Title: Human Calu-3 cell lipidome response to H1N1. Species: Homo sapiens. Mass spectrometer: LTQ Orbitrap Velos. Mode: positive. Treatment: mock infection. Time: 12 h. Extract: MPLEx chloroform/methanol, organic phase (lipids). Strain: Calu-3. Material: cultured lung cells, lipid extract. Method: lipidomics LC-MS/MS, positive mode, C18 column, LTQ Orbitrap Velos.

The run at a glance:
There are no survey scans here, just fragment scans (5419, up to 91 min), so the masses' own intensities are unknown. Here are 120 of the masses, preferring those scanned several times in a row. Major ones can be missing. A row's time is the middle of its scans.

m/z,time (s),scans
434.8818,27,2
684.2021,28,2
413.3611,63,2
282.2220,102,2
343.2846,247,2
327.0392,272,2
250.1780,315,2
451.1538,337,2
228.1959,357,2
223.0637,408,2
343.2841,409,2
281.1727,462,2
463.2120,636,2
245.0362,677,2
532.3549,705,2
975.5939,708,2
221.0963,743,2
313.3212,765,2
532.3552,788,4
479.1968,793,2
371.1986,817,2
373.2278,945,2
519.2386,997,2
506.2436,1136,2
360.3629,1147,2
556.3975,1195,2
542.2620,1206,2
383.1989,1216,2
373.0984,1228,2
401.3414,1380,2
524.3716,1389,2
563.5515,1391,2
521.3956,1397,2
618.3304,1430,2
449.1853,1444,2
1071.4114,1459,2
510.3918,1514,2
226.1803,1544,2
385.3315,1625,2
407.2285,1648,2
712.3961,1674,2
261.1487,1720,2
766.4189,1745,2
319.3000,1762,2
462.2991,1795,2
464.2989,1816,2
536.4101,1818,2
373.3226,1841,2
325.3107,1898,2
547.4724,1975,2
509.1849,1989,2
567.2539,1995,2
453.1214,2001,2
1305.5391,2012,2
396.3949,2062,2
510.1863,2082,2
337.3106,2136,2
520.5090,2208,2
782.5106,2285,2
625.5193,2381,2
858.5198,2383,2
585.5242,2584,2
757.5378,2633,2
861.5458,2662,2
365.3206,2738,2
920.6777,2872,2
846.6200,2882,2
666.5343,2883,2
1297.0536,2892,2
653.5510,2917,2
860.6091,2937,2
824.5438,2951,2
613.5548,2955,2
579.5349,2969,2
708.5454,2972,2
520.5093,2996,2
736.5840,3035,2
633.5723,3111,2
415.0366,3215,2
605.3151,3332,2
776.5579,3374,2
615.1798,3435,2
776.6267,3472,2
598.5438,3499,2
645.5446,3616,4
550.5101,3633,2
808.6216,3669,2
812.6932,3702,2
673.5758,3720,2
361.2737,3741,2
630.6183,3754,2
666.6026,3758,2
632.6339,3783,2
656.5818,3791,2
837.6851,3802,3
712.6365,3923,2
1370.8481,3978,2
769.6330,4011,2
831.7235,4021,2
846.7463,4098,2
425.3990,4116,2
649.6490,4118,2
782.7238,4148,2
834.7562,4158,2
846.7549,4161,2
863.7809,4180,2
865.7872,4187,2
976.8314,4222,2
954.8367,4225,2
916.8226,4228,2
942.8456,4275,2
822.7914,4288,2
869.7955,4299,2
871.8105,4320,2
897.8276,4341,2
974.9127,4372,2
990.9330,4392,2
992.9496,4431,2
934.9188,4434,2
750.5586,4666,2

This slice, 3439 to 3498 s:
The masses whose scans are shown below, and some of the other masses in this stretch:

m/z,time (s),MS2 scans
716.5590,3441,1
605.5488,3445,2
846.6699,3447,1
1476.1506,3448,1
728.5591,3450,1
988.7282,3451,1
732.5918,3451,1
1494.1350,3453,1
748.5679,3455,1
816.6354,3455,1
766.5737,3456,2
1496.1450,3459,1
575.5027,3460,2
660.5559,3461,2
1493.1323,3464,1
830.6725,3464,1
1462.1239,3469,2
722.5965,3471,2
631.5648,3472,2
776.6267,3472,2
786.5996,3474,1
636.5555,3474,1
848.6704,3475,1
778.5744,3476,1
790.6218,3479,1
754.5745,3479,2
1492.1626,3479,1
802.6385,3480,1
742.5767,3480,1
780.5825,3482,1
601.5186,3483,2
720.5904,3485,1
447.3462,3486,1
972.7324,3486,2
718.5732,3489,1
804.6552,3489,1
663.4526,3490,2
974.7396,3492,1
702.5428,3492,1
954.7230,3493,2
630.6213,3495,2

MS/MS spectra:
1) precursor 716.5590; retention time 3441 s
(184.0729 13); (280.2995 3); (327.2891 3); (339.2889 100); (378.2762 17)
Ion formula C40H79NO7P+; adduct and structure open. Estimated probability 1.00. Class: Glycerophospholipids.
Fragment ions: m/z 184.0729 C5H15NO4P+; m/z 339.2889 C21H39O3+; m/z 378.2762 C19H41NO4P+

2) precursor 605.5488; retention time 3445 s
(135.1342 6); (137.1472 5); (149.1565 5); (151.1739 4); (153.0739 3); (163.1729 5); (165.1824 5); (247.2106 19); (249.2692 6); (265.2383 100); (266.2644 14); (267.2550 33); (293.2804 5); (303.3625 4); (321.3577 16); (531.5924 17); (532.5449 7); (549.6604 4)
Ion formula C39H73O4+; adduct and structure open. This scan alone may not settle the call.

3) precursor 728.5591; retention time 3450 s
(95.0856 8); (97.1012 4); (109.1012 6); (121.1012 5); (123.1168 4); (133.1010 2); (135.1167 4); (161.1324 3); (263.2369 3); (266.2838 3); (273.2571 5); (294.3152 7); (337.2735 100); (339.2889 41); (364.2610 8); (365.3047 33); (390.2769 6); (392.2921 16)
C41H79NO7P+; most likely C41H78NO7P as [M+H]+. No structure assigned. Estimated probability 0.99. Class: Glycerophospholipids.
Fragment ions: m/z 95.0856 C7H11+; m/z 109.1012 C8H13+; m/z 121.1012 C9H13+; m/z 123.1168 C9H15+; m/z 273.2571 C20H33+; m/z 294.3152 C20H40N+; m/z 337.2735 C21H37O3+; m/z 339.2889 C21H39O3+; m/z 364.2610 C18H39NO4P+; m/z 365.3047 C23H41O3+; m/z 390.2769 C20H41NO4P+; m/z 392.2921 C20H43NO4P+

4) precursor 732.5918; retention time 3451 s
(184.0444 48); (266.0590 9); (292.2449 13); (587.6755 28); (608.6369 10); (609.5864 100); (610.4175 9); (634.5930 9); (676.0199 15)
Best ion formula, uncertain: C41H83NO7P+.

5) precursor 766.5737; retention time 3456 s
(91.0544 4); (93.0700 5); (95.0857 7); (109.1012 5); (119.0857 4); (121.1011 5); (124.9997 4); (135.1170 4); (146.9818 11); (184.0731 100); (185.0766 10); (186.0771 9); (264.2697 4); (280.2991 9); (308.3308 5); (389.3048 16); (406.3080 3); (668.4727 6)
Ion formula C44H81NO7P+; adduct and structure open. Estimated probability 0.98.
Fragment ions: m/z 93.0700 C7H9+; m/z 95.0857 C7H11+; m/z 109.1012 C8H13+; m/z 119.0857 C9H11+; m/z 121.1011 C9H13+; m/z 184.0731 C5H15NO4P+; m/z 186.0771 C8H12NO4+; m/z 280.2991 C19H38N+; m/z 308.3308 C21H42N+; m/z 389.3048 C25H41O3+

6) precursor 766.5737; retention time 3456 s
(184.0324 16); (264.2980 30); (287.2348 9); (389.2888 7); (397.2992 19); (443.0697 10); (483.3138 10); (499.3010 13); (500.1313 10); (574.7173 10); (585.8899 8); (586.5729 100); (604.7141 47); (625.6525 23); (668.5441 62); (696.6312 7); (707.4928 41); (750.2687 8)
Ion formula C44H81NO7P+; adduct and structure open. This scan alone may not settle the call.

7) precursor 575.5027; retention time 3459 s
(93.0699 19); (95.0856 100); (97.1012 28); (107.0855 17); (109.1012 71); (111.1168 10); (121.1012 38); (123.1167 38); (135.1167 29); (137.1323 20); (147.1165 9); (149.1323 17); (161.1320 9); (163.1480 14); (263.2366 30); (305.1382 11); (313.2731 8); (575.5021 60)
C37H67O4+; most likely C37H68O5 as [M+H-H2O]+. No structure assigned. Estimated probability 0.95. Class: Glycerolipids.
Fragment ions: m/z 93.0699 C7H9+; m/z 95.0856 C7H11+; m/z 97.1012 C7H13+; m/z 107.0855 C8H11+; m/z 109.1012 C8H13+; m/z 111.1168 C8H15+; m/z 121.1012 C9H13+; m/z 123.1167 C9H15+; m/z 135.1167 C10H15+; m/z 137.1323 C10H17+; m/z 147.1165 C11H15+; m/z 149.1323 C11H17+; m/z 161.1320 C12H17+; m/z 163.1480 C12H19+; m/z 263.2366 C18H31O+; m/z 313.2731 C19H37O3+; m/z 575.5021 C37H67O4+ (precursor)

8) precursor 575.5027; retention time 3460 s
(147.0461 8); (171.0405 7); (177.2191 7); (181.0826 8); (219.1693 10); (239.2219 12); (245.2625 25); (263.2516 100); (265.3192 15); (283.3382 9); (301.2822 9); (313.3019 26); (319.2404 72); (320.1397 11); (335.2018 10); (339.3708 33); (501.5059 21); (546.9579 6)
Ion formula C37H67O4+; adduct and structure open. This scan alone may not settle the call.

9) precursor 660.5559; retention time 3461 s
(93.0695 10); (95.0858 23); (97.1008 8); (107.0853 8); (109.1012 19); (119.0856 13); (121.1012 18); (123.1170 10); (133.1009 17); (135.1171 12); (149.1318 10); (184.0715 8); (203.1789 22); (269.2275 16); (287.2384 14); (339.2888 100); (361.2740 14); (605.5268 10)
Best ion formula, uncertain: C41H74NO5+.
Fragment ions: m/z 93.0695 C7H9+; m/z 95.0858 C7H11+; m/z 97.1008 C7H13+; m/z 107.0853 C8H11+; m/z 109.1012 C8H13+; m/z 119.0856 C9H11+; m/z 121.1012 C9H13+; m/z 123.1170 C9H15+; m/z 133.1009 C10H13+; m/z 135.1171 C10H15+; m/z 149.1318 C11H17+; m/z 203.1789 C15H23+; m/z 269.2275 C20H29+; m/z 287.2384 C20H31O+; m/z 339.2888 C21H39O3+; m/z 361.2740 C23H37O3+

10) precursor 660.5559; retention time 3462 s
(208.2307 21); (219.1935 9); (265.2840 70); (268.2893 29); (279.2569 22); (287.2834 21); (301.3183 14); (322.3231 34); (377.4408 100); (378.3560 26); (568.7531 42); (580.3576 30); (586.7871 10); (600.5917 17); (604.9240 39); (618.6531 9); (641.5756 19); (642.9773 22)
Ion formula C41H74NO5+; adduct and structure open. This scan alone may not settle the call.

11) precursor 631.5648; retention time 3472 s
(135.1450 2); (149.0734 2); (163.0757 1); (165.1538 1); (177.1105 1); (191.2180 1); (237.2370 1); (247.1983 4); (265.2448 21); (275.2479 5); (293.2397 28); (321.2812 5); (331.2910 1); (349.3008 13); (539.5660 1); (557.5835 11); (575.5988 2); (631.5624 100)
Ion formula C41H75O4+; adduct and structure open. This scan alone may not settle the call.

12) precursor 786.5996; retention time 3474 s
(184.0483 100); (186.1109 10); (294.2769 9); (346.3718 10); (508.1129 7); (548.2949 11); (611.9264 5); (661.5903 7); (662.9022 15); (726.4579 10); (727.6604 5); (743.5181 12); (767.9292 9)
Best ion formula, uncertain: C44H85NO8P+.

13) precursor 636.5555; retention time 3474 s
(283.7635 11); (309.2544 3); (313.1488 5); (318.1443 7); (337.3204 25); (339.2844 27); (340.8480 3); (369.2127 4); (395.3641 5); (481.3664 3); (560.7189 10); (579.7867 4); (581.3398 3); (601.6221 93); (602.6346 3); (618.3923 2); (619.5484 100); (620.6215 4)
Best ion formula, uncertain: C39H74NO5+. This scan alone may not settle the call.

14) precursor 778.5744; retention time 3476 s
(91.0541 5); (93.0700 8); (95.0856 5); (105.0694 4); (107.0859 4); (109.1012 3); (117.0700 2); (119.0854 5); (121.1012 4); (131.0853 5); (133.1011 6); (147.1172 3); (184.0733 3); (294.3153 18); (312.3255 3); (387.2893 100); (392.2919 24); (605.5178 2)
Ion formula C45H81NO7P+; adduct and structure open. Estimated probability 1.00. Class: Glycerophospholipids.
Fragment ions: m/z 91.0541 C7H7+; m/z 93.0700 C7H9+; m/z 95.0856 C7H11+; m/z 105.0694 C8H9+; m/z 107.0859 C8H11+; m/z 119.0854 C9H11+; m/z 121.1012 C9H13+; m/z 131.0853 C10H11+; m/z 133.1011 C10H13+; m/z 294.3153 C20H40N+; m/z 387.2893 C25H39O3+; m/z 392.2919 C20H43NO4P+

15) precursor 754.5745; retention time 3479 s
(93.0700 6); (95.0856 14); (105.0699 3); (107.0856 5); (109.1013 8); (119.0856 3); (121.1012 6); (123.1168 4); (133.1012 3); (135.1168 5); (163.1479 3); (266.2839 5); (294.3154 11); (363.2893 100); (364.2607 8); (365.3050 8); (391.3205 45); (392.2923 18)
Ion formula C43H81NO7P+; adduct and structure open. Estimated probability 1.00. Class: Glycerophospholipids.
Fragment ions: m/z 93.0700 C7H9+; m/z 95.0856 C7H11+; m/z 107.0856 C8H11+; m/z 109.1013 C8H13+; m/z 121.1012 C9H13+; m/z 135.1168 C10H15+; m/z 266.2839 C18H36N+; m/z 294.3154 C20H40N+; m/z 363.2893 C23H39O3+; m/z 364.2607 C18H39NO4P+; m/z 365.3050 C23H41O3+; m/z 391.3205 C25H43O3+; m/z 392.2923 C20H43NO4P+

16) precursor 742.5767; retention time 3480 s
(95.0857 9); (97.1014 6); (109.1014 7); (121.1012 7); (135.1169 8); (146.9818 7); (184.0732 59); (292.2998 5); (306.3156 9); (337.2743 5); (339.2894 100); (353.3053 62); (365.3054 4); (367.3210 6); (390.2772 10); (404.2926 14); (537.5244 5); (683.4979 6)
Best ion formula, uncertain: C42H81NO7P+.
Fragment ions: m/z 95.0857 C7H11+; m/z 97.1014 C7H13+; m/z 109.1014 C8H13+; m/z 121.1012 C9H13+; m/z 135.1169 C10H15+; m/z 184.0732 C5H15NO4P+; m/z 292.2998 C20H38N+; m/z 306.3156 C21H40N+; m/z 337.2743 C21H37O3+; m/z 339.2894 C21H39O3+; m/z 353.3053 C22H41O3+; m/z 365.3054 C23H41O3+; m/z 367.3210 C23H43O3+; m/z 404.2926 C21H43NO4P+; m/z 537.5244 C35H69O3+; m/z 683.4979 C39H72O7P+ (C3H9N lost)

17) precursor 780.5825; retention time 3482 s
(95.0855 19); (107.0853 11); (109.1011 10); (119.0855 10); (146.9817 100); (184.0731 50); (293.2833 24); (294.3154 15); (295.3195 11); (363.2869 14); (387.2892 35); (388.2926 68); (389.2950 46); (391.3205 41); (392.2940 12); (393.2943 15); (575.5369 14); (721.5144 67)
Small ions: 119.0855 C9H11+, 109.1011 C8H13+, 107.0853 C8H11+, 95.0855 C7H11+.

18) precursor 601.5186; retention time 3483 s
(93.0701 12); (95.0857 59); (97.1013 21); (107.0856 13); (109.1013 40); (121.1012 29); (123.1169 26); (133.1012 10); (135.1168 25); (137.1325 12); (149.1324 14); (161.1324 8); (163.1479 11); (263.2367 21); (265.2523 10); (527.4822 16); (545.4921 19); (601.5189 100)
C39H69O4+; most likely C39H70O5 as [M+H-H2O]+. No structure assigned. Estimated probability 0.85.
Fragment ions: m/z 93.0701 C7H9+; m/z 95.0857 C7H11+; m/z 97.1013 C7H13+; m/z 107.0856 C8H11+; m/z 109.1013 C8H13+; m/z 121.1012 C9H13+; m/z 123.1169 C9H15+; m/z 133.1012 C10H13+; m/z 135.1168 C10H15+; m/z 137.1325 C10H17+; m/z 149.1324 C11H17+; m/z 161.1324 C12H17+; m/z 163.1479 C12H19+; m/z 263.2367 C18H31O+; m/z 265.2523 C18H33O+; m/z 527.4822 C36H63O2+ (C3H6O2 lost); m/z 545.4921 C36H65O3+ (C3H4O lost); m/z 601.5189 C39H69O4+ (precursor)

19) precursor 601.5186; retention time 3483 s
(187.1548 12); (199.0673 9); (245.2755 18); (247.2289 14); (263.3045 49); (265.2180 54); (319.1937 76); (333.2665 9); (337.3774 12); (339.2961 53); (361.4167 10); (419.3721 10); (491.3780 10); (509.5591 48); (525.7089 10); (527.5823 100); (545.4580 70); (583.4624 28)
Best ion formula, uncertain: C39H69O4+.

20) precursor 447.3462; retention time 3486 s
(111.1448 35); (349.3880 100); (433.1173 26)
Best ion formula, uncertain: C28H47O4+.

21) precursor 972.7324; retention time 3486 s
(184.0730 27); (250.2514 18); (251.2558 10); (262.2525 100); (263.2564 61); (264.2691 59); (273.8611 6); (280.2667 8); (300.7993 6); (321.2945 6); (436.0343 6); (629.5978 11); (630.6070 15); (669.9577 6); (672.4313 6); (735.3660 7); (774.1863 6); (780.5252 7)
A weak lead: Hex2Cer 42:2;O2, C54H101NO13, [M+H]+. Estimated probability 0.56.
Fragment ions: m/z 262.2525 C18H32N+; m/z 264.2691 C18H34N+; m/z 672.4313 C35H62NO11+

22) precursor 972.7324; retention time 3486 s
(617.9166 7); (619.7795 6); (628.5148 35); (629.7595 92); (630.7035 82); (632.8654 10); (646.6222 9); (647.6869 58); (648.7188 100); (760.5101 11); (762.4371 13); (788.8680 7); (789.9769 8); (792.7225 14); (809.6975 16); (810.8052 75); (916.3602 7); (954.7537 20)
Best ion formula, uncertain: C54H102NO13+. This scan alone may not settle the call.

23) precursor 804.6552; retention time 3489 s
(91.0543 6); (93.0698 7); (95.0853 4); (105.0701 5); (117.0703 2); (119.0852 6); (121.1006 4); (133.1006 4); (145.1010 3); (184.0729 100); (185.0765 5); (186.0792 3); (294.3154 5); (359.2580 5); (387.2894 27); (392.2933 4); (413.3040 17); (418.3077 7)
Small ions: 119.0852 C9H11+, 105.0701 C8H9+, 93.0698 C7H9+, 91.0543 C7H7+.

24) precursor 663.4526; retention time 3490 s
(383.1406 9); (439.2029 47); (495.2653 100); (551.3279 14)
[M+H]+ of C42H63O4P; probably Tris(2,4-di-tert-butylphenyl)phosphate, CC(C)(C)c1ccc(OP(=O)(Oc2ccc(C(C)(C)C)cc2C(C)(C)C)Oc2ccc(C(C)(C)C)cc2C(C)(C)C)c(C(C)(C)C)c1 or a near isomer. Estimated probability 0.83.
Structure candidates for C42H63O4P [M+H]+, most likely first: Tris(2,4-di-tert-butylphenyl)phosphate, CC(C)(C)c1ccc(OP(=O)(Oc2ccc(C(C)(C)C)cc2C(C)(C)C)Oc2ccc(C(C)(C)C)cc2C(C)(C)C)c(C(C)(C)C)c1 43%; tris(3,5-ditert-butylphenyl) phosphate, CC(C)(C)c1cc(OP(=O)(Oc2cc(C(C)(C)C)cc(C(C)(C)C)c2)Oc2cc(C(C)(C)C)cc(C(C)(C)C)c2)cc(C(C)(C)C)c1 3%; none of these 54%
Fragment ions: m/z 383.1406 C22H24O4P+; m/z 439.2029 C26H32O4P+; m/z 495.2653 C30H40O4P+ (C12H24 lost); m/z 551.3279 C34H48O4P+ (C8H16 lost)

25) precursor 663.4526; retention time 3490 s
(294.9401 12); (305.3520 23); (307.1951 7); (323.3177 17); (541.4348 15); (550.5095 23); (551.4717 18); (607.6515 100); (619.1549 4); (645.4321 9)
Ion formula C42H64O4P+; adduct and structure open. This scan alone may not settle the call.

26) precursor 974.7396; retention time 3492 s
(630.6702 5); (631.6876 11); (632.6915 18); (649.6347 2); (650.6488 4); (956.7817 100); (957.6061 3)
Ion formula C54H102NO13+; adduct and structure open. The selected precursor is its M+2 isotope peak.

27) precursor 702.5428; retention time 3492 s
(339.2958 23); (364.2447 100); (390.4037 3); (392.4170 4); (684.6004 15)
Ion formula C39H77NO7P+; adduct and structure open. This scan alone may not settle the call.

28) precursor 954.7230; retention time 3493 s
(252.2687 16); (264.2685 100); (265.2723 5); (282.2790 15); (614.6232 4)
A weak lead: Hex2Cer 42:2;O2, C54H101NO13, [M+H-H2O]+. Estimated probability 0.60.
Fragment ions: m/z 252.2687 C17H34N+; m/z 264.2685 C18H34N+; m/z 282.2790 C18H36NO+; m/z 614.6232 C42H80NO+

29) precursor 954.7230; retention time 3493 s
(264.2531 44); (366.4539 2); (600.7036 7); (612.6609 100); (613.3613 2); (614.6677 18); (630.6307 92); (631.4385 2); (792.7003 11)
Ion formula C54H100NO12+; adduct and structure open. This scan alone may not settle the call.

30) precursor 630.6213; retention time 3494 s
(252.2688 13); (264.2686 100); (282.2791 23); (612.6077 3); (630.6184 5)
[M+H-H2O]+ of Cer 18:1;O2/24:1, C42H81NO3 (rule-based lipid annotation). Double-bond positions are not determined.
Fragment ions: m/z 252.2688 C17H34N+; m/z 264.2686 C18H34N+; m/z 282.2791 C18H36NO+; m/z 630.6184 C42H80NO2+ (precursor)

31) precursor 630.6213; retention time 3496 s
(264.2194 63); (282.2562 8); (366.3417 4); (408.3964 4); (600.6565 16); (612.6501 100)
Ion formula C42H80NO2+; adduct and structure open. This scan alone may not settle the call. Some main peaks are unassigned, so the spectrum may be mixed.

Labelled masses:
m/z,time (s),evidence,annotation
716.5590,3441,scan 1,C40H79NO7P+
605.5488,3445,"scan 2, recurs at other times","probably C39H73O4+ (perhaps background, or a peak's tail)"
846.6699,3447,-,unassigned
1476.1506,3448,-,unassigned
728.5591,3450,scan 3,probably C41H78NO7P [M+H]+
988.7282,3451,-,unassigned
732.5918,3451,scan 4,tentatively C41H83NO7P+
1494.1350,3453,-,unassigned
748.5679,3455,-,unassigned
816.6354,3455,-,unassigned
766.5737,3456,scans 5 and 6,C44H81NO7P+
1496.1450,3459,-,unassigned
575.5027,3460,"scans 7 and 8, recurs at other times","probably C37H68O5 [M+H-H2O]+ (perhaps background, or a peak's tail)"
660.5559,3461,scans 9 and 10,tentatively C41H74NO5+
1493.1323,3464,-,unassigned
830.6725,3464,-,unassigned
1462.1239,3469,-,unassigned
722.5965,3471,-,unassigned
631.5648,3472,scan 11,probably C41H75O4+
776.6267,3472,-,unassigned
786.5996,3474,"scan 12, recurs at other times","tentatively C44H85NO8P+ (perhaps background, or a peak's tail)"
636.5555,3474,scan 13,tentatively C39H74NO5+
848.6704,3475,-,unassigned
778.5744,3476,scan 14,C45H81NO7P+
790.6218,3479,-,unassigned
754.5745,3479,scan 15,C43H81NO7P+
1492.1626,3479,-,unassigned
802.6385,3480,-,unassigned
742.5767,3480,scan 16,tentatively C42H81NO7P+
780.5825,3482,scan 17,unassigned
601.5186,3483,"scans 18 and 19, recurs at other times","probably C39H70O5 [M+H-H2O]+ (perhaps background, or a peak's tail)"
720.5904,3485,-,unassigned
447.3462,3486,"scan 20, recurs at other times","tentatively C28H47O4+ (perhaps background, or a peak's tail)"
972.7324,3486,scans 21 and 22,"tentatively Hex2Cer 42:2;O2, C54H101NO13 [M+H]+"
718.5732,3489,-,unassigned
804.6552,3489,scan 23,unassigned
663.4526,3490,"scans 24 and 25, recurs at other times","likely Tris(2,4-di-tert-butylphenyl)phosphate or an isomer, C42H63O4P [M+H]+, usually a lab contaminant (perhaps background, or a peak's tail)"
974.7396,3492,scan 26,perhaps an isotope peak of C54H102NO13+
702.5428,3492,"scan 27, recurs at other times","probably C39H77NO7P+ (perhaps background, or a peak's tail)"
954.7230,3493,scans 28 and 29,"tentatively Hex2Cer 42:2;O2, C54H101NO13 [M+H-H2O]+"
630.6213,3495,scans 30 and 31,"Cer 18:1;O2/24:1, C42H81NO3 [M+H-H2O]+"